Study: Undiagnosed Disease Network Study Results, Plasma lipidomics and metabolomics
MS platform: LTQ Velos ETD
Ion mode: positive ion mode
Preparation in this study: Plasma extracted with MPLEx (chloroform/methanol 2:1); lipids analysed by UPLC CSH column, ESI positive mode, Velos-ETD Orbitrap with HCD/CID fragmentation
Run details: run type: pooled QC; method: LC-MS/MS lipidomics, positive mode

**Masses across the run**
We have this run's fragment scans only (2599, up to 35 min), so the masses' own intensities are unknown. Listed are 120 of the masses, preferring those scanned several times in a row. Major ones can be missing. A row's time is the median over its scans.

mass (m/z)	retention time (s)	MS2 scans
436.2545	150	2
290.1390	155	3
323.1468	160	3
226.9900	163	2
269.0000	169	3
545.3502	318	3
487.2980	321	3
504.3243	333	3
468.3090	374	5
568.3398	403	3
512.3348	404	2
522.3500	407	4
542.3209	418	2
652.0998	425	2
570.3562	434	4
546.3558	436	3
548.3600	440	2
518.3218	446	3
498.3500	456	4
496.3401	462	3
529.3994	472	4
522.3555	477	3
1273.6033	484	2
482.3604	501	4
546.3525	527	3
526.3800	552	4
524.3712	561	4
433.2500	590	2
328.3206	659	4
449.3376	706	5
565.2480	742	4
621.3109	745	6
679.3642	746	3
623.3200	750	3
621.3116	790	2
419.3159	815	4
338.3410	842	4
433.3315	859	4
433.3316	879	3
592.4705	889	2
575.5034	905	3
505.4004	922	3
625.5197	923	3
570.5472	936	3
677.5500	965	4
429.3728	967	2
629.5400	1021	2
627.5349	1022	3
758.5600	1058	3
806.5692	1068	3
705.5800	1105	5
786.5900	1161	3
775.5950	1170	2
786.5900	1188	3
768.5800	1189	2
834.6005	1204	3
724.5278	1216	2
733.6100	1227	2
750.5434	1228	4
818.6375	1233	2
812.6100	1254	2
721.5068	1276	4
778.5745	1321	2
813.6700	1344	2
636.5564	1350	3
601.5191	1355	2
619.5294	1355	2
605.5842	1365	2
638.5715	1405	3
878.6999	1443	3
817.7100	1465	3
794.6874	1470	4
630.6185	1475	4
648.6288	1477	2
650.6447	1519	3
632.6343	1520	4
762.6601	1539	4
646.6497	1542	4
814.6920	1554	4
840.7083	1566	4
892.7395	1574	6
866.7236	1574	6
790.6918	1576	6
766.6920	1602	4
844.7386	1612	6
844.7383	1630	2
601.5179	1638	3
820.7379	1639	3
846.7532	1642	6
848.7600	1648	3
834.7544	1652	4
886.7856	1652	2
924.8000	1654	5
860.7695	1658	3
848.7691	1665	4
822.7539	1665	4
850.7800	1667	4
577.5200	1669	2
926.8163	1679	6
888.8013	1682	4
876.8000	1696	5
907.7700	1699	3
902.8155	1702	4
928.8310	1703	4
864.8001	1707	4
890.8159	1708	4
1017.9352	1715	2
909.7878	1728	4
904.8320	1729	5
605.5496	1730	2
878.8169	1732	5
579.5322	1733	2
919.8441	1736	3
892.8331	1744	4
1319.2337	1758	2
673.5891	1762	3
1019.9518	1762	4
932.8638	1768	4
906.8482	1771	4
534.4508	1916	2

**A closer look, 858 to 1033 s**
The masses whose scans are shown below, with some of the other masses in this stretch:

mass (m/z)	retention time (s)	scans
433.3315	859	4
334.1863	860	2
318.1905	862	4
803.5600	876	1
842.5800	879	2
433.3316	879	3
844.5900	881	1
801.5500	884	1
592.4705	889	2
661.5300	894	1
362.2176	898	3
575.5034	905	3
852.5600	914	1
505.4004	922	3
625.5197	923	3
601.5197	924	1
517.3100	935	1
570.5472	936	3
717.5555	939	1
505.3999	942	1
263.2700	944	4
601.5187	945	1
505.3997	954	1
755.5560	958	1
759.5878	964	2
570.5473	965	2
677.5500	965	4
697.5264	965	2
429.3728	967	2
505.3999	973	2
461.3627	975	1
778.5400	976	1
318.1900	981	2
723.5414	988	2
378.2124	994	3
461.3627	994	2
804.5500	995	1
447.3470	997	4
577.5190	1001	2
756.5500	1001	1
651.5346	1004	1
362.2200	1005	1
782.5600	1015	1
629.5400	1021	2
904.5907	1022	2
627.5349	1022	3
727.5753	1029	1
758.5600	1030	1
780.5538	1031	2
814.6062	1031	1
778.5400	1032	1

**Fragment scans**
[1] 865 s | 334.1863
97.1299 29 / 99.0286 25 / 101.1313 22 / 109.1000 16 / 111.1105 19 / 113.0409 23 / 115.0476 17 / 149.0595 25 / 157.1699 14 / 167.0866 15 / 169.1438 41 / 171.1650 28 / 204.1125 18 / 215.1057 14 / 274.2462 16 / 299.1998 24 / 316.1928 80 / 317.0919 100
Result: Small ions: 157.1699 C9H21N2+. No confident formula. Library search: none.

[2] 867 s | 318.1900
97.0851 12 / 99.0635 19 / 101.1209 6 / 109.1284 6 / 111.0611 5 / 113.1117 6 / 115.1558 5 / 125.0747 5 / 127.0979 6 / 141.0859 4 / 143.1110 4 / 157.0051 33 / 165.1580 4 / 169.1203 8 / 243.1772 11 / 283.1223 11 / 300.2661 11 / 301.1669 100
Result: Best ion formula, uncertain: C15H28NO6+. This scan alone may not settle the call.

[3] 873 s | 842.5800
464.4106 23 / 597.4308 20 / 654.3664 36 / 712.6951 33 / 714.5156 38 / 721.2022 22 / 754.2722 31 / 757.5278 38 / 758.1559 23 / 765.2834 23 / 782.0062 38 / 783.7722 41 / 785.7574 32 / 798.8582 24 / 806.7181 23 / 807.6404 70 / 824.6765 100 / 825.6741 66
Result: Best ion formula, uncertain: C50H76N5O6+. This ion alone may not settle the call.

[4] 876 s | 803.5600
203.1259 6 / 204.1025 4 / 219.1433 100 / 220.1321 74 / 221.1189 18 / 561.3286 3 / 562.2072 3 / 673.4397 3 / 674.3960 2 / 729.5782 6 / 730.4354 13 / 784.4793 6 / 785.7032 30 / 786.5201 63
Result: Best ion formula, uncertain: C48H73N4O6+. What was isolated is the M+2 isotope of that ion.

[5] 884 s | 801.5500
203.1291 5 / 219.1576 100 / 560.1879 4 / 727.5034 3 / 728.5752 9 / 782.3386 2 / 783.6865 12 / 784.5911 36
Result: [M+NH4]+ of C48H69N3O6; a weak lead is Irganox 3114, CC(C)(C)c1cc(Cn2c(=O)n(Cc3cc(C(C)(C)C)c(O)c(C(C)(C)C)c3)c(=O)n(Cc3cc(C(C)(C)C)c(O)c(C(C)(C)C)c3)c2=O)cc(C(C)(C)C)c1O or something close to it. This scan alone may not settle the call. Confidence 0.67.
Assigned peaks:
- 203.1291: C11H15N4+
Ranked candidates for C48H69N3O6 [M+NH4]+:
- 0.31 Irganox 3114, CC(C)(C)c1cc(Cn2c(=O)n(Cc3cc(C(C)(C)C)c(O)c(C(C)(C)C)c3)c(=O)n(Cc3cc(C(C)(C)C)c(O)c(C(C)(C)C)c3)c2=O)cc(C(C)(C)C)c1O
- 0.69 none of these

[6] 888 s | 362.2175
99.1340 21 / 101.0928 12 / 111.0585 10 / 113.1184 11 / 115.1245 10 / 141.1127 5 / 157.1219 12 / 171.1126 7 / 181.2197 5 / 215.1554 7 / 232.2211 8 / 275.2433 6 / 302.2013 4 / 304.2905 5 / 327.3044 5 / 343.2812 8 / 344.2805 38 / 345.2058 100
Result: Ion formula C17H32NO7+; adduct and structure open. This scan alone may not settle the call.

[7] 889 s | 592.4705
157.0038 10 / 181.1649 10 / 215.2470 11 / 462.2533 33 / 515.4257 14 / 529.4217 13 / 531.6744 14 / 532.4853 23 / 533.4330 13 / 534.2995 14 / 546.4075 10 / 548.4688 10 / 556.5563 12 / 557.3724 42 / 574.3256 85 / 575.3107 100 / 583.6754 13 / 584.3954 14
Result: Ion formula C32H67NO6P+; adduct and structure open. This scan alone may not settle the call.

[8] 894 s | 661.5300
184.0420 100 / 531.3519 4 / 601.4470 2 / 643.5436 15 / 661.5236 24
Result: Best ion formula, uncertain: C36H74N2O6P+. This scan alone may not settle the call.

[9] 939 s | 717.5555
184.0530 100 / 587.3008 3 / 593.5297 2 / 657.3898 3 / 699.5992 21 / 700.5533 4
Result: Formula candidates: C39H78N2O7P+, score 0.09. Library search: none.

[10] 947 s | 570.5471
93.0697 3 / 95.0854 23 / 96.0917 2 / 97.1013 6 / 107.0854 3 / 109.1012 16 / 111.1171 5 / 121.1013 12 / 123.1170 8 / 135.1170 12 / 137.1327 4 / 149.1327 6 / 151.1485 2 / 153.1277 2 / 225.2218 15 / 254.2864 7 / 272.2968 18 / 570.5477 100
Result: Small ions: 153.1277 C10H17O+, 151.1485 C11H19+, 149.1327 C11H17+, 137.1327 C10H17+, 135.1170 C10H15+, 123.1170 C9H15+, 121.1013 C9H13+, 111.1171 C8H15+, 109.1012 C8H13+, 107.0854 C8H11+, 97.1013 C7H13+, 95.0854 C7H11+, 93.0697 C7H9+. No confident formula. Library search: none.

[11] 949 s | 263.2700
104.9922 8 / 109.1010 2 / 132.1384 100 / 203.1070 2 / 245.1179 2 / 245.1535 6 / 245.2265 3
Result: Best ion formula, uncertain: C14H35N2O2+. Confidence 0.74.
Assigned peaks:
- 132.1384: C7H18NO+

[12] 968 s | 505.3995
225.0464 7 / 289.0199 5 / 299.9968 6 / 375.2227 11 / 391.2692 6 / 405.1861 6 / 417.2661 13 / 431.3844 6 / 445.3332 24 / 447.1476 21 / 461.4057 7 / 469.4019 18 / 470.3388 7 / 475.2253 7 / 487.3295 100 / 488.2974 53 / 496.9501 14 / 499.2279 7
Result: Ion formula C30H53N2O4+; adduct and structure open. This scan alone may not settle the call.

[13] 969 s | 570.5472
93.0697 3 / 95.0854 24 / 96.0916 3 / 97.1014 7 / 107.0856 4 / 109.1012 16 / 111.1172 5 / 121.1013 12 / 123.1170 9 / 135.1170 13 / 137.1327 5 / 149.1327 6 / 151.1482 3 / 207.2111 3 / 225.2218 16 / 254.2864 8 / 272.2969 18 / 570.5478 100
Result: Small ions: 151.1482 C11H19+, 149.1327 C11H17+, 137.1327 C10H17+, 135.1170 C10H15+, 123.1170 C9H15+, 121.1013 C9H13+, 111.1172 C8H15+, 109.1012 C8H13+, 107.0856 C8H11+, 97.1014 C7H13+, 95.0854 C7H11+, 93.0697 C7H9+. No confident formula. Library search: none.

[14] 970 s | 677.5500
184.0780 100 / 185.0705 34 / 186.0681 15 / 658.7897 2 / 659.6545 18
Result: Best ion formula, uncertain: C37H76N2O6P+. What was isolated is the M+2 isotope of that ion.

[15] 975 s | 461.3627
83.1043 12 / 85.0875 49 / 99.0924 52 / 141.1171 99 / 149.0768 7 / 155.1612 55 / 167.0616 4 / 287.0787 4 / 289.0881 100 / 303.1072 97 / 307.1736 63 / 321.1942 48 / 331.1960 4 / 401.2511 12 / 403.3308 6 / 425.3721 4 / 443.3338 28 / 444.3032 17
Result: Best ion formula, uncertain: C29H49O4+. This scan alone may not settle the call. Some main peaks are unassigned, so the spectrum may be mixed.

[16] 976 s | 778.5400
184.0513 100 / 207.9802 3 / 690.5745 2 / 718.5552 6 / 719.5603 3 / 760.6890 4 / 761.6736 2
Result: A weak lead: PC 36:6, C44H76NO8P, [M+H]+. This scan alone may not settle the call. Confidence 0.57.

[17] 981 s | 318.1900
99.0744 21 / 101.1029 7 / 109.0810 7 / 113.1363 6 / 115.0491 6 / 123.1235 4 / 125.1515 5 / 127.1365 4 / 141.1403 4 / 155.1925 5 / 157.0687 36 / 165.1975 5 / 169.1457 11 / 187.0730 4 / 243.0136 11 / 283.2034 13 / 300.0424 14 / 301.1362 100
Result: Ion formula C15H28NO6+; adduct and structure open. This scan alone may not settle the call. Some main peaks are unassigned, so the spectrum may be mixed.

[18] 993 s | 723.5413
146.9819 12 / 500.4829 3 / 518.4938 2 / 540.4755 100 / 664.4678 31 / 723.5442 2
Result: A weak lead: SM 34:2;O2, C39H77N2O6P, [M+Na]+. Confidence 0.54.
Assigned peaks:
- 146.9819: C2H5NaO4P+
- 664.4678: C36H68NNaO6P+
- 723.5442: C39H77N2NaO6P+ (precursor)

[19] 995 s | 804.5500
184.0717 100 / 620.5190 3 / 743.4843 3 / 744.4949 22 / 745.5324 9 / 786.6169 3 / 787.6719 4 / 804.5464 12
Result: Best ion formula, uncertain: C46H79NO8P+. This scan alone may not settle the call.

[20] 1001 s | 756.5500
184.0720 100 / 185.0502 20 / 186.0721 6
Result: [M+H]+ of PC 34:3, C42H78NO8P (rule-based lipid annotation). Only the total of carbons and double bonds is known.

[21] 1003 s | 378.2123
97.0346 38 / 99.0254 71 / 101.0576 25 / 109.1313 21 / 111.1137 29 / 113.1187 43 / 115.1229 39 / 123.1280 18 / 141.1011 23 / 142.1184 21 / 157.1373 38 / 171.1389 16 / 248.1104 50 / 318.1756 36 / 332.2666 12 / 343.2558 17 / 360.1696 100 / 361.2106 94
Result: Small ions: 171.1389 C10H19O2+, 115.1229 C6H15N2+. No confident formula. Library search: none.

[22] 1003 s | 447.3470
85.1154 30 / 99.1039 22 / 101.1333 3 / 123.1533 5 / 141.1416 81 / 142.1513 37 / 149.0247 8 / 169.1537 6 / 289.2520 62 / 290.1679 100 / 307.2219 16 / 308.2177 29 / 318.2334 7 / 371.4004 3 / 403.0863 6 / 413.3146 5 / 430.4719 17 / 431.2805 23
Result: Best ion formula, uncertain: C28H47O4+. Some main peaks are unassigned, so the spectrum may be mixed.

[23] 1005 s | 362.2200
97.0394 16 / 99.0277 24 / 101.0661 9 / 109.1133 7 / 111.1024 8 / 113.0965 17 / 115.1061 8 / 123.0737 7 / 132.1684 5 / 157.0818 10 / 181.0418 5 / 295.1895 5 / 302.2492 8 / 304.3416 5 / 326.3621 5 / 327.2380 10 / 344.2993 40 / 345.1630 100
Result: Small ions: 113.0965 C7H13O+, 97.0394 C4H5N2O+. No confident formula. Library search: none.

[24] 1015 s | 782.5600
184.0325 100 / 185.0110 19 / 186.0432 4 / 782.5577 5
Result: Best ion formula, uncertain: C44H79NO8P+. What was isolated is the M+2 isotope of that ion.

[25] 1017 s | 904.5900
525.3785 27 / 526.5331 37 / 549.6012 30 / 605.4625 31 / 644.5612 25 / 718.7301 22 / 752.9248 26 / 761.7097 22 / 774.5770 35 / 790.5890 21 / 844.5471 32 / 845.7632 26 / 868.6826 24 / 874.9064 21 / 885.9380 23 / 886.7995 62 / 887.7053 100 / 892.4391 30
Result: Best ion formula, uncertain: C47H87NO13P+.

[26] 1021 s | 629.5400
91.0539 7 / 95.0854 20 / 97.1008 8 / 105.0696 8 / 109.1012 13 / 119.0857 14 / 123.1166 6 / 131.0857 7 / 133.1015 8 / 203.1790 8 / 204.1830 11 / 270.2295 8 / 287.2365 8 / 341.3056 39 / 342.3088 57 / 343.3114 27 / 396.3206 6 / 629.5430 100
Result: Best ion formula, uncertain: C41H71O4+. What was isolated is the M+2 isotope of that ion. Confidence 0.70.

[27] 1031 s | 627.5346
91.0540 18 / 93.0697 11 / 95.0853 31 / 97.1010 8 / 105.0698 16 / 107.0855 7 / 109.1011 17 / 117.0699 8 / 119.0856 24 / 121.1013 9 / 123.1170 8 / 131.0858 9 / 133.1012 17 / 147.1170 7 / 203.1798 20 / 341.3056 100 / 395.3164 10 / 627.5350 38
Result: Best ion formula, uncertain: C41H71O4+.
Assigned peaks:
- 91.0540: C7H7+
- 93.0697: C7H9+
- 95.0853: C7H11+
- 97.1010: C7H13+
- 105.0698: C8H9+
- 107.0855: C8H11+
- 109.1011: C8H13+
- 117.0699: C9H9+
- 119.0856: C9H11+
- 121.1013: C9H13+
- 123.1170: C9H15+
- 131.0858: C10H11+
- 133.1012: C10H13+
- 147.1170: C11H15+
- 203.1798: C15H23+
- 341.3056: C21H41O3+
- 395.3164: C24H43O4+
- 627.5350: C41H71O4+ (precursor)

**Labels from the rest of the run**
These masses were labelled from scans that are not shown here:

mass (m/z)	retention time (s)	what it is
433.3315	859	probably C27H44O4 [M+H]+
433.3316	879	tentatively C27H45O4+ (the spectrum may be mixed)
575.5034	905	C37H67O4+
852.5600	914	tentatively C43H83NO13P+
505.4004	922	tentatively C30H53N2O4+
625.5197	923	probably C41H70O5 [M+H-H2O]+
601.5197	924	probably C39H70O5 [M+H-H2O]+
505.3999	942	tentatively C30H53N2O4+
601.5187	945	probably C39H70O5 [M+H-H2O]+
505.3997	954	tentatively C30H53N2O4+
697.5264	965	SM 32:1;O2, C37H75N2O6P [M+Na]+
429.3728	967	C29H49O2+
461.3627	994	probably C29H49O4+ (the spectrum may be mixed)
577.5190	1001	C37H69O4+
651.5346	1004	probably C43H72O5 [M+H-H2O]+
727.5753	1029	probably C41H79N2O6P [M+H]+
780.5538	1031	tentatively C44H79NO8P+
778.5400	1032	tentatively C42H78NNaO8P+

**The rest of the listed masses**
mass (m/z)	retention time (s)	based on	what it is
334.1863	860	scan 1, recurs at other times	unlabelled (perhaps background, or a peak's tail)
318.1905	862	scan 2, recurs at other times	tentatively C15H28NO6+ (perhaps background, or a peak's tail)
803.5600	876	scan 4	perhaps an isotope peak of C48H73N4O6+
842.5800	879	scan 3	tentatively C50H76N5O6+
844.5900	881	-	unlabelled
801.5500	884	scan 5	tentatively Irganox 3114 or an isomer, C48H69N3O6 [M+NH4]+, usually a lab contaminant
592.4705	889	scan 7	probably C32H67NO6P+
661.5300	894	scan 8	tentatively C36H74N2O6P+
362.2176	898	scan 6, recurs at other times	probably C17H32NO7+ (perhaps background, or a peak's tail)
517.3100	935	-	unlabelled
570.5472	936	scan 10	unlabelled
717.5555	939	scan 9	unlabelled
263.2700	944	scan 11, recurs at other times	tentatively C14H35N2O2+ (perhaps background, or a peak's tail)
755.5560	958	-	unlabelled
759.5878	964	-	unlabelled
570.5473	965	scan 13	unlabelled
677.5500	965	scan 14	perhaps an isotope peak of C37H76N2O6P+
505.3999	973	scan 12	probably C30H53N2O4+
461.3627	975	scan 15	tentatively C29H49O4+ (the spectrum may be mixed)
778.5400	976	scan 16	tentatively PC 36:6, C44H76NO8P [M+H]+
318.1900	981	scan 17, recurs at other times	probably C15H28NO6+ (the spectrum may be mixed) (perhaps background, or a peak's tail)
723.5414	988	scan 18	tentatively SM 34:2;O2, C39H77N2O6P [M+Na]+
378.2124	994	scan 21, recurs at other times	unlabelled (perhaps background, or a peak's tail)
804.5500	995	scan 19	tentatively C46H79NO8P+
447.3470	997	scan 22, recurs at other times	tentatively C28H47O4+ (the spectrum may be mixed) (perhaps background, or a peak's tail)
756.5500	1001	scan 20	PC 34:3, C42H78NO8P [M+H]+
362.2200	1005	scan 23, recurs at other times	unlabelled (perhaps background, or a peak's tail)
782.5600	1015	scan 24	perhaps an isotope peak of C44H79NO8P+
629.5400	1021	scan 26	perhaps an isotope peak of C41H71O4+
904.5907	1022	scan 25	tentatively C47H87NO13P+
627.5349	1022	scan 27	tentatively C41H71O4+
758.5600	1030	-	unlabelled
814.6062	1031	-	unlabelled